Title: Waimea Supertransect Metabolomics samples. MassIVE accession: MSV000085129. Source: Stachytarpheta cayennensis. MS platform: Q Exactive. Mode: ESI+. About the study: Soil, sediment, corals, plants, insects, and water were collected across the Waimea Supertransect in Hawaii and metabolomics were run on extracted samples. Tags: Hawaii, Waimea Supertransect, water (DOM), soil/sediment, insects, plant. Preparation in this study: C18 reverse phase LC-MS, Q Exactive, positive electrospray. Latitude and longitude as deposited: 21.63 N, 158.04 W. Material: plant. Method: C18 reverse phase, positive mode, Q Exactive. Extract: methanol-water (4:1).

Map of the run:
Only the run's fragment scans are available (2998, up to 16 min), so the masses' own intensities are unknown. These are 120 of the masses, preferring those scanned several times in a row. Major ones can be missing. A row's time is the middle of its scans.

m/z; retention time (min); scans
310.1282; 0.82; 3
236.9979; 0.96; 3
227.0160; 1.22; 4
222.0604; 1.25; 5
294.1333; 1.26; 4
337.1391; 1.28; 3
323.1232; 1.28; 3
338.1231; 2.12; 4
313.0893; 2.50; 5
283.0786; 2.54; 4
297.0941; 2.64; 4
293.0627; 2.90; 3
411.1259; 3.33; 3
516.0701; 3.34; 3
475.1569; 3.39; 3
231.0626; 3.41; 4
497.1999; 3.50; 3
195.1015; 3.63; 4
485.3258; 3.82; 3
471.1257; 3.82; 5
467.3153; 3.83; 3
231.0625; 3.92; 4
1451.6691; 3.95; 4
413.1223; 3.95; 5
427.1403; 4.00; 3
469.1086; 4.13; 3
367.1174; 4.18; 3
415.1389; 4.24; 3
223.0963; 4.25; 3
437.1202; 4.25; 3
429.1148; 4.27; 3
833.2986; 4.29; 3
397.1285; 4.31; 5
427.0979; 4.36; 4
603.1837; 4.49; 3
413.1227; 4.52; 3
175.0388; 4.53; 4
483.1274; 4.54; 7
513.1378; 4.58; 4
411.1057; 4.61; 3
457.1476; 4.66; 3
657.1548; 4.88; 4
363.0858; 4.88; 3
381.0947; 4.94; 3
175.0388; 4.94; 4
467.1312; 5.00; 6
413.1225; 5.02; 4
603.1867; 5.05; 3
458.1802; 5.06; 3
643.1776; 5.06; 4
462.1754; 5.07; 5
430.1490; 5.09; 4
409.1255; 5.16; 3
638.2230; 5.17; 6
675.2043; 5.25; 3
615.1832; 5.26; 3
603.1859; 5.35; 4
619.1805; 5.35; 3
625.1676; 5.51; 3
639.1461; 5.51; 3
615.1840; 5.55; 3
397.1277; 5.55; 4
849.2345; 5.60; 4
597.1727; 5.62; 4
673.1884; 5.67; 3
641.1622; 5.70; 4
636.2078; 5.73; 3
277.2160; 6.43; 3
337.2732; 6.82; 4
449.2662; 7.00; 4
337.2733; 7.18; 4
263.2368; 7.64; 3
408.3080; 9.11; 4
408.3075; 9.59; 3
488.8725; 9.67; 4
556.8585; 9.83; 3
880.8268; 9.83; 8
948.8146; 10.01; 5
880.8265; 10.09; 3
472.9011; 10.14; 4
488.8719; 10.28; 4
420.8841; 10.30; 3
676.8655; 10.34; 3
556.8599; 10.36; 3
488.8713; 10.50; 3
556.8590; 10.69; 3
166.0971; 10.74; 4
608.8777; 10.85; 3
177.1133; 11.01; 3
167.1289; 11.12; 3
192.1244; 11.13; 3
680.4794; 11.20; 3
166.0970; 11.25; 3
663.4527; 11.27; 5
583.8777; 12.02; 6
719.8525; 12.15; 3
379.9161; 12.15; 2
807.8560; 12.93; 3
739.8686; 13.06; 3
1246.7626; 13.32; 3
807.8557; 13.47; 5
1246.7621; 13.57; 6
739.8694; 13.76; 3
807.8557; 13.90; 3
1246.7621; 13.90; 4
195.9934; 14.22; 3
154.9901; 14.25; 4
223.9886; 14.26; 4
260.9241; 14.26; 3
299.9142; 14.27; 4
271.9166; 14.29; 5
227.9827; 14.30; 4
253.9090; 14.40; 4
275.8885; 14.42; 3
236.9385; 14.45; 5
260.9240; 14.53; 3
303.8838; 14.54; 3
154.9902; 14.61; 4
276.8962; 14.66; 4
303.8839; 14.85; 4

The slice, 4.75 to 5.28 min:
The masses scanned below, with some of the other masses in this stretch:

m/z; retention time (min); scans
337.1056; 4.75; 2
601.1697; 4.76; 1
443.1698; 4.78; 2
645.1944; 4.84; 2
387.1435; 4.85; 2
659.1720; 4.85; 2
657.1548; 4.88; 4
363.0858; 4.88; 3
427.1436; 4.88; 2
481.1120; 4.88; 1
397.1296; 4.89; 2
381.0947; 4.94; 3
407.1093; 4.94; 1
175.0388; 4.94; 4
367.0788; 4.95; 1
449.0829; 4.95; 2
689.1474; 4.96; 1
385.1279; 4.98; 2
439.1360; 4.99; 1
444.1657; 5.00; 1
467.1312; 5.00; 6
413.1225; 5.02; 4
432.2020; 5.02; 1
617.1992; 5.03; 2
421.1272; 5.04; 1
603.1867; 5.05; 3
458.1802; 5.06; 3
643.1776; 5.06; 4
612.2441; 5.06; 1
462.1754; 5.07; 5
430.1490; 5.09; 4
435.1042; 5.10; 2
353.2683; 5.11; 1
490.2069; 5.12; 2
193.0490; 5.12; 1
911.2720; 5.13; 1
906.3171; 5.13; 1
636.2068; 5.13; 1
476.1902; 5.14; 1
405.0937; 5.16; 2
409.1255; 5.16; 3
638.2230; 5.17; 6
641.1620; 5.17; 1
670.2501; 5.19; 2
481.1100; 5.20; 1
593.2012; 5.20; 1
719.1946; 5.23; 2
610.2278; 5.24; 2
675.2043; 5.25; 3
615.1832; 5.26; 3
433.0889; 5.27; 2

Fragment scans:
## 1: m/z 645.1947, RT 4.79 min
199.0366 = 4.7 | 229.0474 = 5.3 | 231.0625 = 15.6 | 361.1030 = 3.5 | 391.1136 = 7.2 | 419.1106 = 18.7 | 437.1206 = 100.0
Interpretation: Assigned product ions: 437.1206 C22H22NaO8+, 419.1106 C22H20NaO7+, 231.0625 C11H12NaO4+, 229.0474 C11H10NaO4+, 199.0366 C10H8NaO3+. Ion C33H34NaO12+, likely [M+Na]+ of C33H34O12; structure open.

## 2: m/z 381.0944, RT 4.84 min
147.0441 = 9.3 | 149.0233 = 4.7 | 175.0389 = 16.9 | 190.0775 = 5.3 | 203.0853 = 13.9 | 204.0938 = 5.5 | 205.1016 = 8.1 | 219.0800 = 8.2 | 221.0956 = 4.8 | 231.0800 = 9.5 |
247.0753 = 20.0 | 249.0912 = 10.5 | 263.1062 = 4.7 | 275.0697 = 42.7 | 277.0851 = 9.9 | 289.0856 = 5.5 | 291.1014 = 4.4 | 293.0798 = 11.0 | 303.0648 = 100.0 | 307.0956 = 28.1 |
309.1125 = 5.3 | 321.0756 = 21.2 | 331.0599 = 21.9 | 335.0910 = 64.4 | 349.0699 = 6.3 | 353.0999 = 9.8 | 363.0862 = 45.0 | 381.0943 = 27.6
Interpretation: Neutral losses: CH2O2 to 335.0910, C2H2O3 to 307.0956.

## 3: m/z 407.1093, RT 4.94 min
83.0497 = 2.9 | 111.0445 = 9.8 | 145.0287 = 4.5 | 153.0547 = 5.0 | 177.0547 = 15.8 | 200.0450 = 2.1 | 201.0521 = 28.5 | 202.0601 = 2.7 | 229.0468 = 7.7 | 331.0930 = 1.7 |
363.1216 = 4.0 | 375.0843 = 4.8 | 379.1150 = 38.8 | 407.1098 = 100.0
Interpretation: Ion formula C21H20NaO7+; adduct and structure open. This ion alone may not settle the call.

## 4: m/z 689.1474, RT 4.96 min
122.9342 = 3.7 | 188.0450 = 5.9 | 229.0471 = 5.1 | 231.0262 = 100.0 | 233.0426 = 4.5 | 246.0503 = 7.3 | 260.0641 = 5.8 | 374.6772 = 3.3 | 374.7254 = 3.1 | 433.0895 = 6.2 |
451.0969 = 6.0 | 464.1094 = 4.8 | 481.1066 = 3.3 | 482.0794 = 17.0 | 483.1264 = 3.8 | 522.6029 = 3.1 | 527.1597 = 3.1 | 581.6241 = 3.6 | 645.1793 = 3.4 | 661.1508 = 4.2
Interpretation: No confident match or formula.

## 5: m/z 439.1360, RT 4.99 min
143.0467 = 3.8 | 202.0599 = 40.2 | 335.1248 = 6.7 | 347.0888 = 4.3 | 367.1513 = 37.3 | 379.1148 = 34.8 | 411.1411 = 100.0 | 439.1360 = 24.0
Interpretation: Assigned ions: 411.1411 C21H24NaO7+, 379.1148 C20H20NaO6+, 367.1513 C20H24NaO5+, 347.0888 C19H16NaO5+. Ion C22H24NaO8+, likely [M+Na]+ of C22H24O8; structure open.

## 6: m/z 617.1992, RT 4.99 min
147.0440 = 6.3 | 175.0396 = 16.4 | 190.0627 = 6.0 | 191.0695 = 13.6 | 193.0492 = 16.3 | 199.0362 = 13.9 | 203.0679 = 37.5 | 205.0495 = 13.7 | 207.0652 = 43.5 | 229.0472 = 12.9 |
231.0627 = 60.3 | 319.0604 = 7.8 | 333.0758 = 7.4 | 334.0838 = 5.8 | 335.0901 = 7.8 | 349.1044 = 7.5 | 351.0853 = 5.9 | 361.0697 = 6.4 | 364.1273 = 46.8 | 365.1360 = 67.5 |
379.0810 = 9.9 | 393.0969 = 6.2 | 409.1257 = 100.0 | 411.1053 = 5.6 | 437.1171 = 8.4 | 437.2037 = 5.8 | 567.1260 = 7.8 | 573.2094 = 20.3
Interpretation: Fragment formulas: 573.2094 C31H34NaO9+, 409.1257 C21H22NaO7+, 365.1360 C20H22NaO5+, 231.0627 C11H12NaO4+, 207.0652 C11H11O4+, 203.0679 C10H12NaO3+. Ion C32H34NaO11+, likely [M+Na]+ of C32H34O11; structure open.

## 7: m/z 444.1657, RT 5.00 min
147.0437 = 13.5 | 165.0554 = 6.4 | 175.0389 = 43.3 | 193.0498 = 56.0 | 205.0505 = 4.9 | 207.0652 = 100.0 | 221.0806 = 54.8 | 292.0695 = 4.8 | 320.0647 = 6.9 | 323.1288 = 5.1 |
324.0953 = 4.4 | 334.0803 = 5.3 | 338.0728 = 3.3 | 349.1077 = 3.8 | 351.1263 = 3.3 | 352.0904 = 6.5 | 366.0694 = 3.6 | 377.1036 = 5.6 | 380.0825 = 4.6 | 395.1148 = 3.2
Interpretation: Tentative composition C23H26NO8+. This ion alone may not settle the call.

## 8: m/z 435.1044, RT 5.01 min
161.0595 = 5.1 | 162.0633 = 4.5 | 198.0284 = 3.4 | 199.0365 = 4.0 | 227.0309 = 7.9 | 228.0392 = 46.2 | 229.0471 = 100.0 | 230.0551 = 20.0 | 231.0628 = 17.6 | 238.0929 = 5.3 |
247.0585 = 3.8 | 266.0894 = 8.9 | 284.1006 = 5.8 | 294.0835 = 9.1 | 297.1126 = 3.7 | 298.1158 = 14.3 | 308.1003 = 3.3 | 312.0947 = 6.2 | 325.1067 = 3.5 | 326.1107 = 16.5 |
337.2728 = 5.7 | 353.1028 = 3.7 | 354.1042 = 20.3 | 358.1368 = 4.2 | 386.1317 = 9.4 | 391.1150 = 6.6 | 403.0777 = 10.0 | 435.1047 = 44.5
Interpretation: Ion formula C22H20NaO8+; adduct and structure open. This scan alone may not settle the call.

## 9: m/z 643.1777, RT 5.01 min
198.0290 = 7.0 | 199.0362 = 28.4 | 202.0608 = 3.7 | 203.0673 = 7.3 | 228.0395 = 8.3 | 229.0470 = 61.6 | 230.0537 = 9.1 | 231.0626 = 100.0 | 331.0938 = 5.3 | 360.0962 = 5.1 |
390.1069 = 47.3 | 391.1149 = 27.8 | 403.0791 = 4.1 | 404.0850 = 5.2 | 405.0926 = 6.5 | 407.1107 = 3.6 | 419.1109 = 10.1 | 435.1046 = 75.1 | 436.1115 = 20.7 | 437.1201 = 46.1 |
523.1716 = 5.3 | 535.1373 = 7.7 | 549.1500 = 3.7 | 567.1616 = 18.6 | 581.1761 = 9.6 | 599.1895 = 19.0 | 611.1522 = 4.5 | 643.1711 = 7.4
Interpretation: Neutral losses: CO2 to 599.1895. Fragment formulas: 435.1046 C22H20NaO8+, 231.0626 C11H12NaO4+. Ion C33H32NaO12+, likely [M+Na]+ of C33H32O12; structure open.

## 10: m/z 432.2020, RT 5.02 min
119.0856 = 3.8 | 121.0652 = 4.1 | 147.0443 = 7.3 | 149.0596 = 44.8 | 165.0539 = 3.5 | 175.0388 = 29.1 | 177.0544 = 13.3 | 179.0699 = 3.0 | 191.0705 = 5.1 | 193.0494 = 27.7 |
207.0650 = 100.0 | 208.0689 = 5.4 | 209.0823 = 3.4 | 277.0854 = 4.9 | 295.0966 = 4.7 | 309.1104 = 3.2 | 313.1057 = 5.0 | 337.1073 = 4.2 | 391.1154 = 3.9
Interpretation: Peaks explained: 207.0650 C11H11O4+, 149.0596 C9H9O2+. Ion C23H30NO7+, likely [M+NH4]+ of C23H26O7; structure open.

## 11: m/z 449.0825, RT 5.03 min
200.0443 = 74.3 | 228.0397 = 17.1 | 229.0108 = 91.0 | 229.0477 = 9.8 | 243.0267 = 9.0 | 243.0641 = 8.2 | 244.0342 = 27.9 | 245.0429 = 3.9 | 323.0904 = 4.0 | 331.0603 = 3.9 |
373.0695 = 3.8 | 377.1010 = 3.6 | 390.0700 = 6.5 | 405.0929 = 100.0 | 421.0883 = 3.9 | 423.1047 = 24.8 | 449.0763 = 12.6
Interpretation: Neutral losses: CO2 to 405.0929. Formula candidates: C16H23ClNaO11+ 0.08.

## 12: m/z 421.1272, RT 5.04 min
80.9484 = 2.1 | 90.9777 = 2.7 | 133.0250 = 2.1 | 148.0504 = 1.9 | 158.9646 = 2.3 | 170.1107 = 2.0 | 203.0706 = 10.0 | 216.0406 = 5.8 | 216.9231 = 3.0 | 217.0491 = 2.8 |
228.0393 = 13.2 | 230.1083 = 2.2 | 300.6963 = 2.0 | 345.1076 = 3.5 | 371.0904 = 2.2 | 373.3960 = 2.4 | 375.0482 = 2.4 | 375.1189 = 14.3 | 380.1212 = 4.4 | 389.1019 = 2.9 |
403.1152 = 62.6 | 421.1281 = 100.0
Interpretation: Tentative composition C22H22NaO7+. This scan alone may not settle the call.

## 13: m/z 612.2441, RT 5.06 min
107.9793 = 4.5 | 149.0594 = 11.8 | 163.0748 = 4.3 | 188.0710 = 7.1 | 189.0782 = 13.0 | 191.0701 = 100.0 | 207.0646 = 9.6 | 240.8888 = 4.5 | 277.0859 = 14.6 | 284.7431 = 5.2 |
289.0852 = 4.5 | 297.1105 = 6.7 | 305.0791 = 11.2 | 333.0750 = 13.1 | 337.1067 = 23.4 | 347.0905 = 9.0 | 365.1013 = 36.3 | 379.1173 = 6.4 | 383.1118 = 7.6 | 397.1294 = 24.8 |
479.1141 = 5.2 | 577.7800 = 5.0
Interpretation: Comes out with scan 6, and the two masses fit one molecule, C32H34O11, as [M+Na]+ there and [M+NH4]+ here. So this ion is probably C32H38NO11+.

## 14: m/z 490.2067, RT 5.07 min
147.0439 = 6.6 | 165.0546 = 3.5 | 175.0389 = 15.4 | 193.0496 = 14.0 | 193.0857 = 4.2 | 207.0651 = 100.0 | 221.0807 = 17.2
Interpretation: Fragment formulas: 221.0807 C12H13O4+, 207.0651 C11H11O4+, 175.0389 C10H7O3+. Tentative composition C25H32NO9+.

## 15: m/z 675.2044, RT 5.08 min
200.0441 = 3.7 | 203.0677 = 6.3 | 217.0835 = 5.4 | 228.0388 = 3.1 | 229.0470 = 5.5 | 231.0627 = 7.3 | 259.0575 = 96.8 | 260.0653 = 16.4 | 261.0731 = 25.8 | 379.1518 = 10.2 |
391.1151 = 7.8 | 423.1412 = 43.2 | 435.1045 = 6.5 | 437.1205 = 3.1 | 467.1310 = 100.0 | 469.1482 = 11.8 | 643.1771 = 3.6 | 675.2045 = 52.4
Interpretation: Assigned product ions: 467.1310 C23H24NaO9+, 423.1412 C22H24NaO7+, 261.0731 C12H14NaO5+, 259.0575 C12H12NaO5+. Ion C34H36NaO13+, likely [M+Na]+ of C34H36O13; structure open.

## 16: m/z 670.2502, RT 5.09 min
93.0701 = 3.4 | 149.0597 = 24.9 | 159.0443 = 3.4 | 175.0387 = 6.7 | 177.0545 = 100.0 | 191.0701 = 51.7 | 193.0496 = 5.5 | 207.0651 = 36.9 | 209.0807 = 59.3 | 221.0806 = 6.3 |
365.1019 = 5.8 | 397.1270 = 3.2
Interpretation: Appears at about the same time as scan 15, and together they fit one molecule, C34H36O13, as [M+Na]+ there and [M+NH4]+ here. So this ion is probably C34H40NO13+.

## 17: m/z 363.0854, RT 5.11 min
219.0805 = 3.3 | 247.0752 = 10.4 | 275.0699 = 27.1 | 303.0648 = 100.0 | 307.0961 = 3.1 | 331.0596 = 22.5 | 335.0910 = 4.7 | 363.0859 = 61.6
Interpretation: Neutral losses: CH4O to 331.0596, C2H4O2 to 303.0648. Assigned product ions: 335.0910 C20H15O5+, 303.0648 C19H11O4+, 247.0752 C17H11O2+. Tentative composition C21H15O6+.

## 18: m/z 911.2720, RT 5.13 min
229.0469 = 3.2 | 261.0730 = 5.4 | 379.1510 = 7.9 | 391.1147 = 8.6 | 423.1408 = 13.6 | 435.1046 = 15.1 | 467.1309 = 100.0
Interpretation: Fragment formulas: 467.1309 C23H24NaO9+, 435.1046 C22H20NaO8+. Tentative composition C46H48NaO18+.

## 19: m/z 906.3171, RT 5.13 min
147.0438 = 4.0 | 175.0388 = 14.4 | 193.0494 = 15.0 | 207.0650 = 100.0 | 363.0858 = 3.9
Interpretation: Tentative composition C46H52NO18+. This ion alone may not settle the call.

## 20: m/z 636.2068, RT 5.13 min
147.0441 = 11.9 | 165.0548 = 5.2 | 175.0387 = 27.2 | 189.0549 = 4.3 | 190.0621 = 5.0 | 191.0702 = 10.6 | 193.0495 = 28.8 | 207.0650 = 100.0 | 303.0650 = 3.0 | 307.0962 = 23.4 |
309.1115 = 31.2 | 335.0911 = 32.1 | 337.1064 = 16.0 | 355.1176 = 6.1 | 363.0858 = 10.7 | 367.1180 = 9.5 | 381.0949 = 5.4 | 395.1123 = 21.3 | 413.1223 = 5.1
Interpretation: Peaks explained: 395.1123 C22H19O7+, 335.0911 C20H15O5+, 307.0962 C19H15O4+, 207.0650 C11H11O4+, 193.0495 C10H9O4+, 175.0387 C10H7O3+. Tentative composition C33H34NO12+.

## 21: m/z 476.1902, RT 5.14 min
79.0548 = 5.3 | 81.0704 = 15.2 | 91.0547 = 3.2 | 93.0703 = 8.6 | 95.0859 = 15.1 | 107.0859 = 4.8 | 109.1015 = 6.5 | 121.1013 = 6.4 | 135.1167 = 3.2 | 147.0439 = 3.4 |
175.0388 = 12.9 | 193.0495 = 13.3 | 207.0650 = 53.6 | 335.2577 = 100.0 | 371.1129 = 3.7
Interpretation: Low-mass fragments fit 121.1013 C9H13+, 109.1015 C8H13+, 95.0859 C7H11+, 93.0703 C7H9+, 81.0704 C6H9+.

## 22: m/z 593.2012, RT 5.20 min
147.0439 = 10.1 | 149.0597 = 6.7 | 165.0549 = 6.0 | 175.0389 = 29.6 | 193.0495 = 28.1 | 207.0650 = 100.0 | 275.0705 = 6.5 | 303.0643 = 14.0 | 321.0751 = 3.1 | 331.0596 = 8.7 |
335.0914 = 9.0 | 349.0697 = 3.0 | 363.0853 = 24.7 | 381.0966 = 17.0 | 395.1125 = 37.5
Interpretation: Ion formula C32H33O11+; adduct and structure open. This ion alone may not settle the call.

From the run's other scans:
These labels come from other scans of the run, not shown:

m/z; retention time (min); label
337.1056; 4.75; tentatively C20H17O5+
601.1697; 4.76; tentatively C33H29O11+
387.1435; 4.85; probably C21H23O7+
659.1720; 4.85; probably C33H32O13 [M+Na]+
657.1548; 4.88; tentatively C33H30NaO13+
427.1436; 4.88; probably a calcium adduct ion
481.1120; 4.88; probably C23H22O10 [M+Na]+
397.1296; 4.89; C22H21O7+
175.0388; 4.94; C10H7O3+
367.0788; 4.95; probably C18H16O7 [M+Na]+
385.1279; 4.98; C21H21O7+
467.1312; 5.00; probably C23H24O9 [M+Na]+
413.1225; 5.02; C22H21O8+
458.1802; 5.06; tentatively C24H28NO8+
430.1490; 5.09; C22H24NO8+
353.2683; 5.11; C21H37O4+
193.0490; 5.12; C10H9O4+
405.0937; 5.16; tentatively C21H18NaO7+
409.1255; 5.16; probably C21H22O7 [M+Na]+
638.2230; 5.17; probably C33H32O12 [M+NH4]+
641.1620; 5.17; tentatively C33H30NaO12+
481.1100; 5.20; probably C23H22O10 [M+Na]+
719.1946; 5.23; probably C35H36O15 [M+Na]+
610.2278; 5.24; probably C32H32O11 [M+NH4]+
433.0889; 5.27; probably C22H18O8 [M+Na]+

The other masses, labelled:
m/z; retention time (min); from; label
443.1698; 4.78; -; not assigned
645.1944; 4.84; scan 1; probably C33H34O12 [M+Na]+
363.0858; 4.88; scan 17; tentatively C21H15O6+
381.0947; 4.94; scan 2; not assigned
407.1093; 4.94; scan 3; probably C21H20NaO7+
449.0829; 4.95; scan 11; not assigned
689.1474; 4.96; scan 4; not assigned
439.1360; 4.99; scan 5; probably C22H24O8 [M+Na]+
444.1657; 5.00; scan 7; tentatively C23H26NO8+
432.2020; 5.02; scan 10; probably C23H26O7 [M+NH4]+
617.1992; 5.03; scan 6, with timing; probably [M+Na]+ of the molecule that gives 612.2441 (C32H34O11)
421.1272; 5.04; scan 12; tentatively C22H22NaO7+
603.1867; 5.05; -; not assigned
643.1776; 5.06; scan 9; probably C33H32O12 [M+Na]+
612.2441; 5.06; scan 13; probably C32H34O11 [M+NH4]+
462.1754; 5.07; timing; probably [M+NH4]+ of the molecule that gives 467.1312 (C23H24O9)
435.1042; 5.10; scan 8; probably C22H20NaO8+
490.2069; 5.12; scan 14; tentatively C25H32NO9+
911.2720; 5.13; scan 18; tentatively C46H48NaO18+
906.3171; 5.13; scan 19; tentatively C46H52NO18+
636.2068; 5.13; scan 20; tentatively C33H34NO12+
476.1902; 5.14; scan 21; not assigned
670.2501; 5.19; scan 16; probably C34H36O13 [M+NH4]+
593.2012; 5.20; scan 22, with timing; probably [M+H]+ of the molecule that gives 610.2278 (C32H32O11)
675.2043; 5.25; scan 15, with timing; probably [M+Na]+ of the molecule that gives 670.2501 (C34H36O13)
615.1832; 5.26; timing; probably [M+Na]+ of the molecule that gives 610.2278 (C32H32O11)

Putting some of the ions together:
- At 5.00 min, 2 masses probably come from one molecule, C23H24O9: 467.1312 [M+Na]+ and 462.1754 [M+NH4]+.
- At 5.06 min, 2 masses probably come from one molecule, C32H34O11: 612.2441 [M+NH4]+ and 617.1992 [M+Na]+.
- At 5.19 min, 2 masses probably come from one molecule, C34H36O13: 670.2501 [M+NH4]+ and 675.2043 [M+Na]+.
- At 5.24 min, 3 masses probably come from one molecule, C32H32O11: 610.2278 [M+NH4]+, 593.2012 [M+H]+ and 615.1832 [M+Na]+.